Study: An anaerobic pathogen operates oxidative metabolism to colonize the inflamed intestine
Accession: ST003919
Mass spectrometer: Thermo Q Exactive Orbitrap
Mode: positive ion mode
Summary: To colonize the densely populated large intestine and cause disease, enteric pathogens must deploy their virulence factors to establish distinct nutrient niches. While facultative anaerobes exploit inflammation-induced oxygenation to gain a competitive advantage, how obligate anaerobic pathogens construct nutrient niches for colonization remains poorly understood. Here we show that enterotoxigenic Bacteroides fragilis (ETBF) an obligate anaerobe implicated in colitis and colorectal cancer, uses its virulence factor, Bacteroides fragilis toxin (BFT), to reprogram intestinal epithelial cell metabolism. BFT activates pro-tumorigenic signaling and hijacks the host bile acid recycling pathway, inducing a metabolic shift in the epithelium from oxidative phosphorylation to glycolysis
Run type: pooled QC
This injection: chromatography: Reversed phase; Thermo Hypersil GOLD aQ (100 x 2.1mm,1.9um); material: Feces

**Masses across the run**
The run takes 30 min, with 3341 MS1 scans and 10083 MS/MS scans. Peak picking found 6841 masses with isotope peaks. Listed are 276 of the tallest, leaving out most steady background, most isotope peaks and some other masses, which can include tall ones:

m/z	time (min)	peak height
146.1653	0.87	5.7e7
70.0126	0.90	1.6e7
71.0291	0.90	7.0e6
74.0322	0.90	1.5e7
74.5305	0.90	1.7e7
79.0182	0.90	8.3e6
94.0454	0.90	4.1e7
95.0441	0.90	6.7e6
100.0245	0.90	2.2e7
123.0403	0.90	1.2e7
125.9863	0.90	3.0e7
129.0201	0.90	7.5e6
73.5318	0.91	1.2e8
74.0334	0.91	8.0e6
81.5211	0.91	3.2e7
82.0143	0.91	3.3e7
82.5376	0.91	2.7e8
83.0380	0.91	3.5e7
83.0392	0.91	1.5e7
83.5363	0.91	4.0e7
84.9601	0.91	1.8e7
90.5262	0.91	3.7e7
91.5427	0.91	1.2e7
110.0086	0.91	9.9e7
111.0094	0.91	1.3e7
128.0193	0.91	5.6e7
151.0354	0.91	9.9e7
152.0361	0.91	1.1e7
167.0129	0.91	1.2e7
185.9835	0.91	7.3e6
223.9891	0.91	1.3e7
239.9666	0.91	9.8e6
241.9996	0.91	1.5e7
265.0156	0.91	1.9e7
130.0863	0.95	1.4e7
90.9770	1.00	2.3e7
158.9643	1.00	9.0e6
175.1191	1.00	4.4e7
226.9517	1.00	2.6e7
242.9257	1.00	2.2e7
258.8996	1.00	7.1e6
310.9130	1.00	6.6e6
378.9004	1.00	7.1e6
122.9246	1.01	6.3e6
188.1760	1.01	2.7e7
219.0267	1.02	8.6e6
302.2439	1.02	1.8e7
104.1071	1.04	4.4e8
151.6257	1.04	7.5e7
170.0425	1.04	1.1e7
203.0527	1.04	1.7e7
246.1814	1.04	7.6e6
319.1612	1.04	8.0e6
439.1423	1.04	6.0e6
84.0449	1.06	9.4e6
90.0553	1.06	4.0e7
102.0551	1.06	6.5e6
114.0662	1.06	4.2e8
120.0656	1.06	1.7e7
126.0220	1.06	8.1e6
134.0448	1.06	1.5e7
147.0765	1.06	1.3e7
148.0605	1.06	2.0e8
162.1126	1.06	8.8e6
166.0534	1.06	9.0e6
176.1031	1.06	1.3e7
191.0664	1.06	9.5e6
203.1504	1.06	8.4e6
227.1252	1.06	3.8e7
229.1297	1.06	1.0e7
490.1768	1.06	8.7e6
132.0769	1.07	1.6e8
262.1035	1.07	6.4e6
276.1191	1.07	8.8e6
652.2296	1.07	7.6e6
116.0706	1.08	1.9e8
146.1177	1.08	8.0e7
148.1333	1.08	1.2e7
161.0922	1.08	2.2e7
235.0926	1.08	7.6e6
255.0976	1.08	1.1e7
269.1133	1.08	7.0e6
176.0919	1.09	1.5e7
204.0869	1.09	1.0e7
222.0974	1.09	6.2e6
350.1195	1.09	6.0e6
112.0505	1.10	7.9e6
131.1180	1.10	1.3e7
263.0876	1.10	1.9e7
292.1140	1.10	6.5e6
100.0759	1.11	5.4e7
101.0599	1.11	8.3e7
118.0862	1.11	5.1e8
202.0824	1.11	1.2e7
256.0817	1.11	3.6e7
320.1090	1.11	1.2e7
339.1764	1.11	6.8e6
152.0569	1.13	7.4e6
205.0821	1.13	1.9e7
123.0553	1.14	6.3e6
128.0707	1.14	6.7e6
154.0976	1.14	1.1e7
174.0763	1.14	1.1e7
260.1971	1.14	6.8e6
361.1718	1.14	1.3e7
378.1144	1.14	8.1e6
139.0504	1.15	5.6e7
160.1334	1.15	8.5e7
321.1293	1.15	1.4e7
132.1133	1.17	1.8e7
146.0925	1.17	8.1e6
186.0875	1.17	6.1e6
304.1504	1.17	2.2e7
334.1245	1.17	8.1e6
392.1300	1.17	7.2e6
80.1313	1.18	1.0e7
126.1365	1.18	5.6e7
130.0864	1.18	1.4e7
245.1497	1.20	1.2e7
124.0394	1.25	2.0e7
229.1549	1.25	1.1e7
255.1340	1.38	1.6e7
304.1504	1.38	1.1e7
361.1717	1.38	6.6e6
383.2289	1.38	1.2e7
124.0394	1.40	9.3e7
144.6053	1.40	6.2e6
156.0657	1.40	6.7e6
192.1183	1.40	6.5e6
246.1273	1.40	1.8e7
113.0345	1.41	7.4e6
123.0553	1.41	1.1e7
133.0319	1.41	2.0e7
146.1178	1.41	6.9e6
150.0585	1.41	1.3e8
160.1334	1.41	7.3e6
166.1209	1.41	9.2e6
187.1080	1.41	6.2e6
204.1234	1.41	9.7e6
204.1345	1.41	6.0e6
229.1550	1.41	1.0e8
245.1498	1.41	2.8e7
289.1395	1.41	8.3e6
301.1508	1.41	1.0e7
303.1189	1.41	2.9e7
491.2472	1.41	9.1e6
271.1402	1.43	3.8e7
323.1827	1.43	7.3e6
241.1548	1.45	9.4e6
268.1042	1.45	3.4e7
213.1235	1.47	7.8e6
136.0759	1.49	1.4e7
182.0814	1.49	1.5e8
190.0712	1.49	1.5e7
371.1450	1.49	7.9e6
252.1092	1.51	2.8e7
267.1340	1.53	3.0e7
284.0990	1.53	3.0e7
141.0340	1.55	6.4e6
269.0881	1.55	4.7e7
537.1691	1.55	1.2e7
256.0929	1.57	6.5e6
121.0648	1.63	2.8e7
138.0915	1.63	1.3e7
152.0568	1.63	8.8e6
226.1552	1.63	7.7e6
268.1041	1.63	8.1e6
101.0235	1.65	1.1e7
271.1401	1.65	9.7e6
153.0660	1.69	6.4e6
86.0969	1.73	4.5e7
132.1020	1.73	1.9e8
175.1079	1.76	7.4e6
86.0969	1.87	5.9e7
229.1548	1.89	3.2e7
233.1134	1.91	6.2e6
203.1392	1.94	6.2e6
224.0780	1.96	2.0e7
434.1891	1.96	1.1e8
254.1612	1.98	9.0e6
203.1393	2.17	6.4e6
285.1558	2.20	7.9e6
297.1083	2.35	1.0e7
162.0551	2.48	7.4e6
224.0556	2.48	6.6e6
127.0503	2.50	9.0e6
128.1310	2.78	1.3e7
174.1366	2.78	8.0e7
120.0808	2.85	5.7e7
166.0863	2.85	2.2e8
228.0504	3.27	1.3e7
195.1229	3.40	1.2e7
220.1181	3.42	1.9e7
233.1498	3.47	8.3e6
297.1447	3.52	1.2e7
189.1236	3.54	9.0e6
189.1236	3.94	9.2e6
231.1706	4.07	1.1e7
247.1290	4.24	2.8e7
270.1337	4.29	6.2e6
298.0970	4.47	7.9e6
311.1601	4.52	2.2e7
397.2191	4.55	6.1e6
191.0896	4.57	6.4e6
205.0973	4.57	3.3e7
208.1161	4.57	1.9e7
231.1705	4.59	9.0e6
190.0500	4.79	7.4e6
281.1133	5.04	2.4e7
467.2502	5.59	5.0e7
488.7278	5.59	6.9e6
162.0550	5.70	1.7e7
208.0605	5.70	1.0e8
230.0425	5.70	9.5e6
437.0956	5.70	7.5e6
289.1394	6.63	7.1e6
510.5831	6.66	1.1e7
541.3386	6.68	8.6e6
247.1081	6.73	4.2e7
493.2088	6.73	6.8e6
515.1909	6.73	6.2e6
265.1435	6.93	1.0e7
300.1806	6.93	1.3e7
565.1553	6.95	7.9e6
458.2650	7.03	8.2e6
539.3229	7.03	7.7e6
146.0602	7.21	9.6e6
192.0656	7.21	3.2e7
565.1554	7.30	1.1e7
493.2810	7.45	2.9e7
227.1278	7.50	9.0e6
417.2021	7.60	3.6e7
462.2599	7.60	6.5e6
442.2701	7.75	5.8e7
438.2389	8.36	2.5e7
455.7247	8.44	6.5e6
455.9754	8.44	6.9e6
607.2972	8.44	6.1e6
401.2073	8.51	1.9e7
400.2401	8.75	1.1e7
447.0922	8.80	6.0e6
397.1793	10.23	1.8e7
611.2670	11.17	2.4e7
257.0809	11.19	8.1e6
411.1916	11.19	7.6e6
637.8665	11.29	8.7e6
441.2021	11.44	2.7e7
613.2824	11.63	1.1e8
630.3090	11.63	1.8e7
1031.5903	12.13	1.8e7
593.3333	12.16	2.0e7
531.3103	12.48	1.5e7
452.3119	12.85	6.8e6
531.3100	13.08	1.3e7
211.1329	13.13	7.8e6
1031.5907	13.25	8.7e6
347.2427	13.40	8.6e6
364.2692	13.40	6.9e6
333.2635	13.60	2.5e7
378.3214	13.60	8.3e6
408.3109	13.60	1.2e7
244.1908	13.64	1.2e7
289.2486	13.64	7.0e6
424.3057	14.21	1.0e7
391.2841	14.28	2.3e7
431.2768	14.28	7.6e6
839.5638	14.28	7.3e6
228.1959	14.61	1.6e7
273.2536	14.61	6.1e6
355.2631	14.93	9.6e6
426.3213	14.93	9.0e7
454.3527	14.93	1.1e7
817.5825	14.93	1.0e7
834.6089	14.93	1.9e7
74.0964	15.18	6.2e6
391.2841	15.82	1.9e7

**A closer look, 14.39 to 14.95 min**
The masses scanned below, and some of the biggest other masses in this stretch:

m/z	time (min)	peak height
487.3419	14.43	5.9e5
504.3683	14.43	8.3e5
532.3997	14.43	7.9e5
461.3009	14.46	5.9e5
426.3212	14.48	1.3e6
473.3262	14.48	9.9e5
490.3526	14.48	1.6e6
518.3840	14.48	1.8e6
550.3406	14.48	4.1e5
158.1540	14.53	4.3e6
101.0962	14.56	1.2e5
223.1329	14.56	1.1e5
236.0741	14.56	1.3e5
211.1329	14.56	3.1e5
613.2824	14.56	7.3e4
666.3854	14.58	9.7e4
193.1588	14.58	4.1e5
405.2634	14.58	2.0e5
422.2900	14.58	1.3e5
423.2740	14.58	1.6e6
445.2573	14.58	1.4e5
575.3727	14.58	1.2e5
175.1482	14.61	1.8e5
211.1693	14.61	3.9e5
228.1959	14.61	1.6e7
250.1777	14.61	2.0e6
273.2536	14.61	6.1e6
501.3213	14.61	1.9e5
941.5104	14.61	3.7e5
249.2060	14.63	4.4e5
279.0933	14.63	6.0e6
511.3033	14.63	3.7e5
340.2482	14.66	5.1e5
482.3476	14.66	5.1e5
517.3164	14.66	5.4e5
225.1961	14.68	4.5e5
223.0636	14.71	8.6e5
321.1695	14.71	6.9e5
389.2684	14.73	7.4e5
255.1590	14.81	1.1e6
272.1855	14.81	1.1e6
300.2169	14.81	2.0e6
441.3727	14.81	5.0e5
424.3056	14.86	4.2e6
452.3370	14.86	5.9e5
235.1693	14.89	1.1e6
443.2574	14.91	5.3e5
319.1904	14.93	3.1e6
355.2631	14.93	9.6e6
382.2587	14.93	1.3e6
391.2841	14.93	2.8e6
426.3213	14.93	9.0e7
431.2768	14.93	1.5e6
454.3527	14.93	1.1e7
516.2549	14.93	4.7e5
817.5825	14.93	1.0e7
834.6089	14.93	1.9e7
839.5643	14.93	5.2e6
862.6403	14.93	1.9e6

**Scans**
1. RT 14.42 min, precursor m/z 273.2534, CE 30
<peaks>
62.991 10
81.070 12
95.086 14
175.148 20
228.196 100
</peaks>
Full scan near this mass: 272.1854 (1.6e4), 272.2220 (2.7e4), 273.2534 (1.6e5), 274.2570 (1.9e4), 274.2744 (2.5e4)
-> Best ion formula, uncertain: C15H33N2O2+. This scan alone may not settle the call. (p = 0.72).
Assigned peaks:
  228.196: C13H26NO2+
  95.086: C7H11+
  81.070: C6H9+

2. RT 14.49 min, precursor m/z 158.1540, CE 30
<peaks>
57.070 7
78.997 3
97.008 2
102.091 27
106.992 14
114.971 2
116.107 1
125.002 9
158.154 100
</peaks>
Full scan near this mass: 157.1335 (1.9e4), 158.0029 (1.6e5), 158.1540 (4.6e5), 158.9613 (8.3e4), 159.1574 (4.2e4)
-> C9H20NO+; most likely C9H19NO as [M+H]+. No structure assigned. (p = 0.82).
Assigned peaks:
  158.154: C9H20NO+ (precursor)
  116.107: C6H14NO+
  102.091: C5H12NO+
  57.070: C4H9+

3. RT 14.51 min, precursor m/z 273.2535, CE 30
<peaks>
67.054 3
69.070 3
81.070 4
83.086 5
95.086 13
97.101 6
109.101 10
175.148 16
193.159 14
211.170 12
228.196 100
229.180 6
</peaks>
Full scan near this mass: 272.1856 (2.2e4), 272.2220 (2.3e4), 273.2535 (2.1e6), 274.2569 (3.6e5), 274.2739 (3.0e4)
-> Best ion formula, uncertain: C15H33N2O2+. This scan alone may not settle the call. (p = 0.72).
Assigned peaks:
  228.196: C13H26NO2+
  109.101: C8H13+
  97.101: C7H13+
  95.086: C7H11+
  83.086: C6H11+
  81.070: C6H9+

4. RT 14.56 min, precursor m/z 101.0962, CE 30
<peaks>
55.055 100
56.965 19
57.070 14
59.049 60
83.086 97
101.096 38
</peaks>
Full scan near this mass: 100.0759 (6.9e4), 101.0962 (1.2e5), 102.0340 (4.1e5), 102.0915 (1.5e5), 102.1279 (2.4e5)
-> C6H13O+; most likely C6H12O as [M+H]+. No structure assigned. (p = 0.73).
Assigned peaks:
  101.096: C6H13O+ (precursor)
  83.086: C6H11+
  59.049: C3H7O+
  57.070: C4H9+
  55.055: C4H7+

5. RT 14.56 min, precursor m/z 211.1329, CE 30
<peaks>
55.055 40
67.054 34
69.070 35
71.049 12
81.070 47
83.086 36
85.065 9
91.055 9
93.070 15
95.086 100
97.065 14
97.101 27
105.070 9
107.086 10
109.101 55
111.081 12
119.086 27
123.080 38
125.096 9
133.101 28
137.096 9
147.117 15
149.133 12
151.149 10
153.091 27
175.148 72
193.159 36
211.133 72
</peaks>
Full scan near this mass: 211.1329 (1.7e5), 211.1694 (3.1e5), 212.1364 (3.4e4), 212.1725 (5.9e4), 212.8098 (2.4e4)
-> Ion formula C12H19O3+; adduct and structure open. (p = 1.00).
Assigned peaks:
  211.133: C12H19O3+ (precursor)
  153.091: C9H13O2+
  149.133: C11H17+
  147.117: C11H15+
  137.096: C9H13O+
  133.101: C10H13+
  125.096: C8H13O+
  123.080: C8H11O+
  119.086: C9H11+
  111.081: C7H11O+
  109.101: C8H13+
  107.086: C8H11+
  105.070: C8H9+
  97.101: C7H13+
  97.065: C6H9O+
  95.086: C7H11+
  93.070: C7H9+
  91.055: C7H7+
  85.065: C5H9O+
  83.086: C6H11+
  81.070: C6H9+
  71.049: C4H7O+
  69.070: C5H9+
  67.054: C5H7+
  55.055: C4H7+

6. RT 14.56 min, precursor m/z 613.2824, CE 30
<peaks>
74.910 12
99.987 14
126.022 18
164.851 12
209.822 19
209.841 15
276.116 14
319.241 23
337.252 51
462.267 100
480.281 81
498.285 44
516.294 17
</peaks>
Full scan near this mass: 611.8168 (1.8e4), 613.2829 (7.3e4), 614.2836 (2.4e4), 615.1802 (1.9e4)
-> Ion formula C26H49N2O10S2+; adduct and structure open. (p = 0.93). Likely class: Steroids and steroid derivatives.
Assigned peaks:
  516.294: C26H44O10+•
  337.252: C16H37N2O3S+
  276.116: C19H16O2+•
  126.022: C2H8NO3S+

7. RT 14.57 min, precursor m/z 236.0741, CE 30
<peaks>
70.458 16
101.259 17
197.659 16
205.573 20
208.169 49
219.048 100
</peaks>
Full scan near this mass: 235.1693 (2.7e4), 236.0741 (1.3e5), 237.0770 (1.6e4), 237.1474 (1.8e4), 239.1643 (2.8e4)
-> Ion formula C12H14NO2S+; adduct and structure open. This scan alone may not settle the call.

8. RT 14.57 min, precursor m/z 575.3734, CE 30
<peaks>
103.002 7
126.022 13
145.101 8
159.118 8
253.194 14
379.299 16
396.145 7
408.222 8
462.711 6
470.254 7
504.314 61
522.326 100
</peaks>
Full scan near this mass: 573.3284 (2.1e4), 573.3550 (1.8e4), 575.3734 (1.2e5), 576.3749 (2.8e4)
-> C29H55N2O7S+; most likely C29H51NO7S as [M+NH4]+. No structure assigned. (p = 0.94). Likely class: Steroids and steroid derivatives.
Assigned peaks:
  522.326: C29H48NO5S+
  504.314: C29H46NO4S+
  159.118: C12H15+
  145.101: C11H13+
  126.022: C2H8NO3S+
Structure candidates for C29H51NO7S [M+NH4]+, most likely first:
  CC(CCCC(C)C1CCC2C3C(O)CC4CC(O)CCC4(C)C3CC(O)C12C)C(=O)NCCS(=O)(=O)O 48%
  CC(CCCC(C)C1CCC2C3C(O)CC4CC(O)CC(O)C4(C)C3CCC12C)C(=O)NCCS(=O)(=O)O 4%
  none of these 48%

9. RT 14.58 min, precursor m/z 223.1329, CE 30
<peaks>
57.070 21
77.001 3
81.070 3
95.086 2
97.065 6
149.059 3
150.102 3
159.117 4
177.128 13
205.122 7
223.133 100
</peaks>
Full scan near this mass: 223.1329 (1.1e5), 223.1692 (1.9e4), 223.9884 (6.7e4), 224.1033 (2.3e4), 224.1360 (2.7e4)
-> C13H19O3+; most likely C13H18O3 as [M+H]+. No structure assigned. (p = 0.90).
Assigned peaks:
  223.133: C13H19O3+ (precursor)
  205.122: C13H17O2+
  177.128: C12H17O+
  159.117: C12H15+
  149.059: C9H9O2+
  97.065: C6H9O+
  95.086: C7H11+
  81.070: C6H9+
  57.070: C4H9+

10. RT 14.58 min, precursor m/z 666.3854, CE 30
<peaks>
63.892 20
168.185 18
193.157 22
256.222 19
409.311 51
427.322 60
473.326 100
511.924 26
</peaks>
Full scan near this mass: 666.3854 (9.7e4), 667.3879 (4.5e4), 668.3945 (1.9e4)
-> Best ion formula, uncertain: C35H56NO11+. (p = 0.80).
Assigned peaks:
  473.326: C29H45O5+
  427.322: C28H43O3+
  409.311: C28H41O2+

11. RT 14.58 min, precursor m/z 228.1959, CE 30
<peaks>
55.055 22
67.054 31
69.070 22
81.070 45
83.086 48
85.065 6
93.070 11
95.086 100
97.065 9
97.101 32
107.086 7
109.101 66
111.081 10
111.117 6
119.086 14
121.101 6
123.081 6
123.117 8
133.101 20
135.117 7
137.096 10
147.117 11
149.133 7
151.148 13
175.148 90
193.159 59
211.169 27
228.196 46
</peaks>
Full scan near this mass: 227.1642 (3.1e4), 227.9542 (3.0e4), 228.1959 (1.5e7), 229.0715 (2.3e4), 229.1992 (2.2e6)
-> Ion formula C13H26NO2+; adduct and structure open. (p = 1.00). Likely class: Fatty Acyls.
Assigned peaks:
  228.196: C13H26NO2+ (precursor)
  211.169: C13H23O2+
  193.159: C13H21O+
  175.148: C13H19+
  151.148: C11H19+
  149.133: C11H17+
  147.117: C11H15+
  135.117: C10H15+
  133.101: C10H13+
  123.117: C9H15+
  123.081: C8H11O+
  121.101: C9H13+
  119.086: C9H11+
  111.117: C8H15+
  111.081: C7H11O+
  109.101: C8H13+
  107.086: C8H11+
  97.101: C7H13+
  97.065: C6H9O+
  95.086: C7H11+
  93.070: C7H9+
  85.065: C5H9O+
  83.086: C6H11+
  81.070: C6H9+
  69.070: C5H9+
  67.054: C5H7+
  55.055: C4H7+

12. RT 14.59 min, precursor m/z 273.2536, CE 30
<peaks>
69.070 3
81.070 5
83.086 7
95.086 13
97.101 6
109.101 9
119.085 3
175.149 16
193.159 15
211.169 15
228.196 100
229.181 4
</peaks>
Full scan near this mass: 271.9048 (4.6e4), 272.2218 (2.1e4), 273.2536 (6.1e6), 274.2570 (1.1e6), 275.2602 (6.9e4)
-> Best ion formula, uncertain: C15H33N2O2+. This scan alone may not settle the call. (p = 0.72).
Assigned peaks:
  228.196: C13H26NO2+
  109.101: C8H13+
  97.101: C7H13+
  95.086: C7H11+
  83.086: C6H11+
  81.070: C6H9+

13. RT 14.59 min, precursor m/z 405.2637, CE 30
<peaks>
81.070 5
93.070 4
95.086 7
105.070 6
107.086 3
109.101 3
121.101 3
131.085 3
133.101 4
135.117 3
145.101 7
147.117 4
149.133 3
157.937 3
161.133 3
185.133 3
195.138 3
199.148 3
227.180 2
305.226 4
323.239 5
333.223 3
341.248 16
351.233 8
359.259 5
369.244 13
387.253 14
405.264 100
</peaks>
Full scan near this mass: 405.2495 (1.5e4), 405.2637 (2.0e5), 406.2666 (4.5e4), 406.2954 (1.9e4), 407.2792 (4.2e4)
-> Ion formula C24H37O5+; adduct and structure open. Another ion of the same compound would help confirm this. (p = 0.95).
Assigned peaks:
  405.264: C24H37O5+ (precursor)
  387.253: C24H35O4+
  369.244: C24H33O3+
  359.259: C23H35O3+
  351.233: C24H31O2+
  341.248: C23H33O2+
  305.226: C23H29+
  227.180: C17H23+
  199.148: C15H19+
  195.138: C12H19O2+
  185.133: C14H17+
  161.133: C12H17+
  149.133: C11H17+
  147.117: C11H15+
  145.101: C11H13+
  135.117: C10H15+
  133.101: C10H13+
  131.085: C10H11+
  121.101: C9H13+
  109.101: C8H13+
  107.086: C8H11+
  105.070: C8H9+
  95.086: C7H11+
  93.070: C7H9+
  81.070: C6H9+

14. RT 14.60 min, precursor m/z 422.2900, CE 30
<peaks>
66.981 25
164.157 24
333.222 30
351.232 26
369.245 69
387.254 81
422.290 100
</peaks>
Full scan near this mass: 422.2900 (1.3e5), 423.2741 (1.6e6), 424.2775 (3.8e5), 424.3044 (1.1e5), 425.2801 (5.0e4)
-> C24H40NO5+; most likely C24H36O5 as [M+NH4]+. No structure assigned. (p = 0.91). Likely class: Steroids and steroid derivatives.
Assigned peaks:
  422.290: C24H40NO5+ (precursor)
  387.254: C24H35O4+
  351.232: C24H31O2+
  333.222: C24H29O+
Structure candidates for C24H36O5 [M+NH4]+, most likely first:
  3a-7,12-diketo-cholanic-acid, CC(CCC(=O)O)C1CCC2C3C(=O)CC4CC(O)CCC4(C)C3CC(=O)C12C 19%
  3alpha,12alpha-Dihydroxy-6-oxo-5beta-chol-7-en-24-oic Acid, CC(CCC(=O)O)C1CCC2C3=CC(=O)C4CC(O)CCC4(C)C3CC(O)C21C 7%
  6,7-diketolithocholic acid, CC(CCC(=O)O)C1CCC2C3C(=O)C(=O)C4CC(O)CCC4(C)C3CCC12C 4%
  2beta,3beta-Dihydroxy-6-oxo-5alpha-chol-7-en-24-oic acid, CC(CCC(=O)O)C1CCC2C3=CC(=O)C4CC(O)C(O)CC4(C)C3CCC21C 3%
  none of these 67%

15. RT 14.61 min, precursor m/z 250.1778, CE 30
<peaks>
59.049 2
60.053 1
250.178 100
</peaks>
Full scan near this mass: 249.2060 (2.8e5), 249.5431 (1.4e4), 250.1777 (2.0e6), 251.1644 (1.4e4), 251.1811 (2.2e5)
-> [M+Na]+ of C13H25NO2; a weak lead is 13-aminotridec-8-enoic acid, NCCCCC=CCCCCCCC(=O)O or something close to it. Another ion of the same compound would help confirm this. (p = 0.64).
Assigned peaks:
  250.178: C13H25NNaO2+ (precursor)
  59.049: C3H7O+

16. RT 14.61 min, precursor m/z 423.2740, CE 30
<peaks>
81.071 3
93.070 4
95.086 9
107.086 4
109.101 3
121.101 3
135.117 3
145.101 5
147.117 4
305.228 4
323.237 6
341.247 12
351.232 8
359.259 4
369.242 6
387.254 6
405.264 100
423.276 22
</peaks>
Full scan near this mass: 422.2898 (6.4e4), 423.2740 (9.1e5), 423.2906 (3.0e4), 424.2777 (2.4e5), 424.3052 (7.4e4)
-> C24H39O6+; most likely C24H38O6 as [M+H]+. No structure assigned. (p = 0.92).
Assigned peaks:
  423.276: C24H39O6+ (precursor)
  405.264: C24H37O5+
  387.254: C24H35O4+
  369.242: C24H33O3+
  351.232: C24H31O2+
  341.247: C23H33O2+
  323.237: C23H31O+
  145.101: C11H13+
  95.086: C7H11+
  93.070: C7H9+

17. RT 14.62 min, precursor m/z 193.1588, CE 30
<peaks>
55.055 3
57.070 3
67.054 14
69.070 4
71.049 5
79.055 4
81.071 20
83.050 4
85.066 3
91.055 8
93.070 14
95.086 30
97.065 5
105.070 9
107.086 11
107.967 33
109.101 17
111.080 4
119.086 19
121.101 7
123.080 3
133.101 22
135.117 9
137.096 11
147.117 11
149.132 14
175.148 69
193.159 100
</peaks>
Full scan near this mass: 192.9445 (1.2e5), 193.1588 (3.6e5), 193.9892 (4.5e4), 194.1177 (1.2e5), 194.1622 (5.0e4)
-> Ion formula C13H21O+; adduct and structure open. (p = 1.00).
Assigned peaks:
  193.159: C13H21O+ (precursor)
  175.148: C13H19+
  149.132: C11H17+
  147.117: C11H15+
  137.096: C9H13O+
  135.117: C10H15+
  133.101: C10H13+
  123.080: C8H11O+
  121.101: C9H13+
  119.086: C9H11+
  111.080: C7H11O+
  109.101: C8H13+
  107.086: C8H11+
  105.070: C8H9+
  97.065: C6H9O+
  95.086: C7H11+
  93.070: C7H9+
  91.055: C7H7+
  85.066: C5H9O+
  83.050: C5H7O+
  81.071: C6H9+
  79.055: C6H7+
  71.049: C4H7O+
  69.070: C5H9+
  67.054: C5H7+
  57.070: C4H9+
  55.055: C4H7+

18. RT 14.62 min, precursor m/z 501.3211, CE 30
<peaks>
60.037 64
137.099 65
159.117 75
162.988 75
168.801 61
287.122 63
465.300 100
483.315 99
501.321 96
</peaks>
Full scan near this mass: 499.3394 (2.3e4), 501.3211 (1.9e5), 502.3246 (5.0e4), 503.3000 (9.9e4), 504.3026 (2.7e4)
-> Best ion formula, uncertain: C30H45O6+.

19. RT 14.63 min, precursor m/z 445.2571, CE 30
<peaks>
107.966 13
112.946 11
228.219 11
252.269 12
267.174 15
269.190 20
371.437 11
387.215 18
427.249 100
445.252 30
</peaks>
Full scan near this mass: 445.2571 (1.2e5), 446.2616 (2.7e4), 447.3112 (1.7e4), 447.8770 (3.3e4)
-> Appears at about the same time as scan 16, and the two masses fit one molecule, C24H38O6, as [M+H]+ there and [M+Na]+ here. That would make the ion C24H38NaO6+.

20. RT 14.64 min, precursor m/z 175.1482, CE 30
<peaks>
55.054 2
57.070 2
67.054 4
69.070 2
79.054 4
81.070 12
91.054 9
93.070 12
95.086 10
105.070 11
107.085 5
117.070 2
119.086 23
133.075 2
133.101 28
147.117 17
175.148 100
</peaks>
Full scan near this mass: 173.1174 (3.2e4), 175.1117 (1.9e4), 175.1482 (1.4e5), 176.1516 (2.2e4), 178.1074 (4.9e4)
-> Comes out with scan 11, which has this ion among its fragments, so it may be a piece broken off in the ion source. From this scan alone: Ion formula C13H19+; adduct and structure open. May be an in-source fragment. (p = 1.00).
Assigned peaks:
  175.148: C13H19+ (precursor)
  147.117: C11H15+
  133.101: C10H13+
  119.086: C9H11+
  117.070: C9H9+
  107.085: C8H11+
  105.070: C8H9+
  95.086: C7H11+
  93.070: C7H9+
  91.054: C7H7+
  81.070: C6H9+
  79.054: C6H7+
  69.070: C5H9+
  67.054: C5H7+
  57.070: C4H9+
  55.054: C4H7+

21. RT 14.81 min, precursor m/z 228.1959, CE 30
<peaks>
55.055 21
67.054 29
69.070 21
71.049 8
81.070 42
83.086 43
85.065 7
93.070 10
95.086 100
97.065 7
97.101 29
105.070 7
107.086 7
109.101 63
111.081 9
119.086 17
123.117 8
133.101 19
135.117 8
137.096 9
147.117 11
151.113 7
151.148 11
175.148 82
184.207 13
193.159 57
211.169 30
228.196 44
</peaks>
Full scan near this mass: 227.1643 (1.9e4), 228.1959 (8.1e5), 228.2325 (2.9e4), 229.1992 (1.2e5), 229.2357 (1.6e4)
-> This mass peaks at the same time as that of scan 15, and the two masses fit one molecule, C13H25NO2, as [M+Na]+ there and [M+H]+ here. The ion is then C13H26NO2+.
Assigned peaks:
  228.196: C13H26NO2+ (precursor)
  211.169: C13H23O2+
  193.159: C13H21O+
  184.207: C12H26N+
  175.148: C13H19+
  151.148: C11H19+
  151.113: C10H15O+
  147.117: C11H15+
  135.117: C10H15+
  133.101: C10H13+
  123.117: C9H15+
  119.086: C9H11+
  111.081: C7H11O+
  109.101: C8H13+
  107.086: C8H11+
  105.070: C8H9+
  97.101: C7H13+
  97.065: C6H9O+
  95.086: C7H11+
  93.070: C7H9+
  85.065: C5H9O+
  83.086: C6H11+
  81.070: C6H9+
  71.049: C4H7O+
  69.070: C5H9+
  67.054: C5H7+
  55.055: C4H7+

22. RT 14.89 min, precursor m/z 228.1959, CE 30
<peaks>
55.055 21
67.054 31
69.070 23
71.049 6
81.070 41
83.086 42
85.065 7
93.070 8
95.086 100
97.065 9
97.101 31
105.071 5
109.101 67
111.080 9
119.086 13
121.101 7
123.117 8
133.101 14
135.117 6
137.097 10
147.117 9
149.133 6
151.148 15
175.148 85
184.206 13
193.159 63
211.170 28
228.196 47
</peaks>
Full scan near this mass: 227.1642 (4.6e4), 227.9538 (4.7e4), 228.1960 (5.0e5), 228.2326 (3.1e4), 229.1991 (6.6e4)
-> This mass peaks at the same time as that of scan 15, and the two masses fit one molecule, C13H25NO2, as [M+Na]+ there and [M+H]+ here. The ion is then C13H26NO2+.
Assigned peaks:
  228.196: C13H26NO2+ (precursor)
  211.170: C13H23O2+
  193.159: C13H21O+
  184.206: C12H26N+
  175.148: C13H19+
  151.148: C11H19+
  149.133: C11H17+
  147.117: C11H15+
  135.117: C10H15+
  133.101: C10H13+
  123.117: C9H15+
  121.101: C9H13+
  119.086: C9H11+
  111.080: C7H11O+
  109.101: C8H13+
  105.071: C8H9+
  97.101: C7H13+
  97.065: C6H9O+
  95.086: C7H11+
  93.070: C7H9+
  85.065: C5H9O+
  83.086: C6H11+
  81.070: C6H9+
  71.049: C4H7O+
  69.070: C5H9+
  67.054: C5H7+
  55.055: C4H7+

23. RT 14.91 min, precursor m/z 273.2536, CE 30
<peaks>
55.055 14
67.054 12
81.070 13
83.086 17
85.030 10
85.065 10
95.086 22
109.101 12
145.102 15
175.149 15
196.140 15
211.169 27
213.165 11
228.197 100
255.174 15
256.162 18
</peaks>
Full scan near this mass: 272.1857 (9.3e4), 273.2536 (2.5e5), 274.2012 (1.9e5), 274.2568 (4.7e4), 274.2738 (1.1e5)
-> Mass differences fit C2H7N to 228.197. Candidate ion formulas, none certain: C15H33N2O2+, score 0.66. If right, neutral C15H32N2O2, [M+H]+. Under C15H33N2O2+: assigned product ions: 228.197 C13H26NO2+, 145.102 C11H13+, 109.101 C8H13+, 95.086 C7H11+, 85.065 C5H9O+, 83.086 C6H11+, 81.070 C6H9+, 67.054 C5H7+, 55.055 C4H7+.

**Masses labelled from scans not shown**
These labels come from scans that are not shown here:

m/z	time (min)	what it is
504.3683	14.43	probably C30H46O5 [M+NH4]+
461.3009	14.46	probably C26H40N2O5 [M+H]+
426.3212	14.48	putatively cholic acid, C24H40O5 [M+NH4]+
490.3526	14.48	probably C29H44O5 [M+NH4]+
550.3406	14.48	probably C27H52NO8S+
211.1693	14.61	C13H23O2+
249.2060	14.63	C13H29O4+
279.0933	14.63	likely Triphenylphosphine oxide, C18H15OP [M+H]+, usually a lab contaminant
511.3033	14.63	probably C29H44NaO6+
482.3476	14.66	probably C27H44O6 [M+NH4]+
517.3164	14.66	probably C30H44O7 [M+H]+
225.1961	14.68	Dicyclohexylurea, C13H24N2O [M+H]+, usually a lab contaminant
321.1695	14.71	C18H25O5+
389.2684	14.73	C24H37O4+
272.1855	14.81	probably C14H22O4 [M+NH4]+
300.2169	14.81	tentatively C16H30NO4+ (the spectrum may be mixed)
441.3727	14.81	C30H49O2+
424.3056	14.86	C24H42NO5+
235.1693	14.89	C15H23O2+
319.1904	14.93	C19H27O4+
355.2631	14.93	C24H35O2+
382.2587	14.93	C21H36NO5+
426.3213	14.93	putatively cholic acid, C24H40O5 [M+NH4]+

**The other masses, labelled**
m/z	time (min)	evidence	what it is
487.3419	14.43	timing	probably [M+H]+ of the molecule that gives 504.3683 (C30H46O5)
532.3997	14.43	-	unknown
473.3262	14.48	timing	probably [M+H]+ of the molecule that gives 490.3526 (C29H44O5)
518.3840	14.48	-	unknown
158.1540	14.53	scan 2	probably C9H19NO [M+H]+
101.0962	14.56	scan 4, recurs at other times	probably C6H12O [M+H]+ (perhaps background, or a peak's tail)
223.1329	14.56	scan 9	probably C13H18O3 [M+H]+
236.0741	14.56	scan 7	probably C12H14NO2S+
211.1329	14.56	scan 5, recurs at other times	C12H19O3+ (perhaps background, or a peak's tail)
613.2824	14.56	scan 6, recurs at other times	C26H49N2O10S2+ (perhaps background, or a peak's tail)
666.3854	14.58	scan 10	tentatively C35H56NO11+
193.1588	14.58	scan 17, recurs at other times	C13H21O+ (perhaps background, or a peak's tail)
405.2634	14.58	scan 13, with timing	probably [M+H-H2O]+ of the molecule that gives 423.2740 (C24H38O6)
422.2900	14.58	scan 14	probably C24H36O5 [M+NH4]+
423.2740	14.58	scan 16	probably C24H38O6 [M+H]+
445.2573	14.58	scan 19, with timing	probably [M+Na]+ of the molecule that gives 423.2740 (C24H38O6)
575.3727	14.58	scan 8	probably C29H51NO7S [M+NH4]+
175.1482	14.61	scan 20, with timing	probably [M+H-2H2O]+ of the molecule that gives 211.1693 (C13H22O2)
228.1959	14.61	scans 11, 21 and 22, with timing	probably [M+H]+ of the molecule that gives 250.1777 (tentatively 13-aminotridec-8-enoic acid or an isomer)
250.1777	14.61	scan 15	tentatively 13-aminotridec-8-enoic acid or an isomer, C13H25NO2 [M+Na]+
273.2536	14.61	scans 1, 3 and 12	tentatively C15H33N2O2+
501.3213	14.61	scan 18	tentatively C30H45O6+
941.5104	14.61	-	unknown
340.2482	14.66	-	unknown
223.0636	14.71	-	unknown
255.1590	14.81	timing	probably [M+H]+ of the molecule that gives 272.1855 (C14H22O4)
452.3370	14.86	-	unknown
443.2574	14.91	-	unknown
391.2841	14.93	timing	probably [M+H-H2O]+ of the molecule that gives 426.3213 (putatively cholic acid)
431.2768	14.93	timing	probably [M+Na]+ of the molecule that gives 426.3213 (putatively cholic acid)
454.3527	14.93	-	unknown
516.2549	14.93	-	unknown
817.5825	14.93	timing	probably [2M+H]+ of the molecule that gives 426.3213 (putatively cholic acid)
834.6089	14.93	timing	probably [2M+NH4]+ of the molecule that gives 426.3213 (putatively cholic acid)
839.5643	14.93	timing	probably [2M+Na]+ of the molecule that gives 426.3213 (putatively cholic acid)
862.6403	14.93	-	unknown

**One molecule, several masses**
- At 14.43 min, 2 masses probably come from one molecule, C30H46O5: 504.3683 [M+NH4]+ and 487.3419 [M+H]+.
- At 14.48 min, 2 masses probably come from one molecule, C29H44O5: 490.3526 [M+NH4]+ and 473.3262 [M+H]+.
- At 14.58 min, 3 masses probably come from one molecule, C24H38O6: 423.2740 [M+H]+, 445.2573 [M+Na]+ and 405.2634 [M+H-H2O]+.
- At 14.61 min, 2 masses probably come from one molecule, tentatively 13-aminotridec-8-enoic acid or an isomer (C13H25NO2): 250.1777 [M+Na]+ and 228.1959 [M+H]+.
- At 14.61 min, 2 masses probably come from one molecule, C13H22O2: 211.1693 [M+H]+ and 175.1482 [M+H-2H2O]+.
- At 14.81 min, 2 masses probably come from one molecule, C14H22O4: 272.1855 [M+NH4]+ and 255.1590 [M+H]+.
- At 14.93 min, 6 masses probably come from one molecule, putatively cholic acid (C24H40O5): 426.3213 [M+NH4]+, 431.2768 [M+Na]+, 391.2841 [M+H-H2O]+, 817.5825 [2M+H]+, 839.5643 [2M+Na]+ and 834.6089 [2M+NH4]+.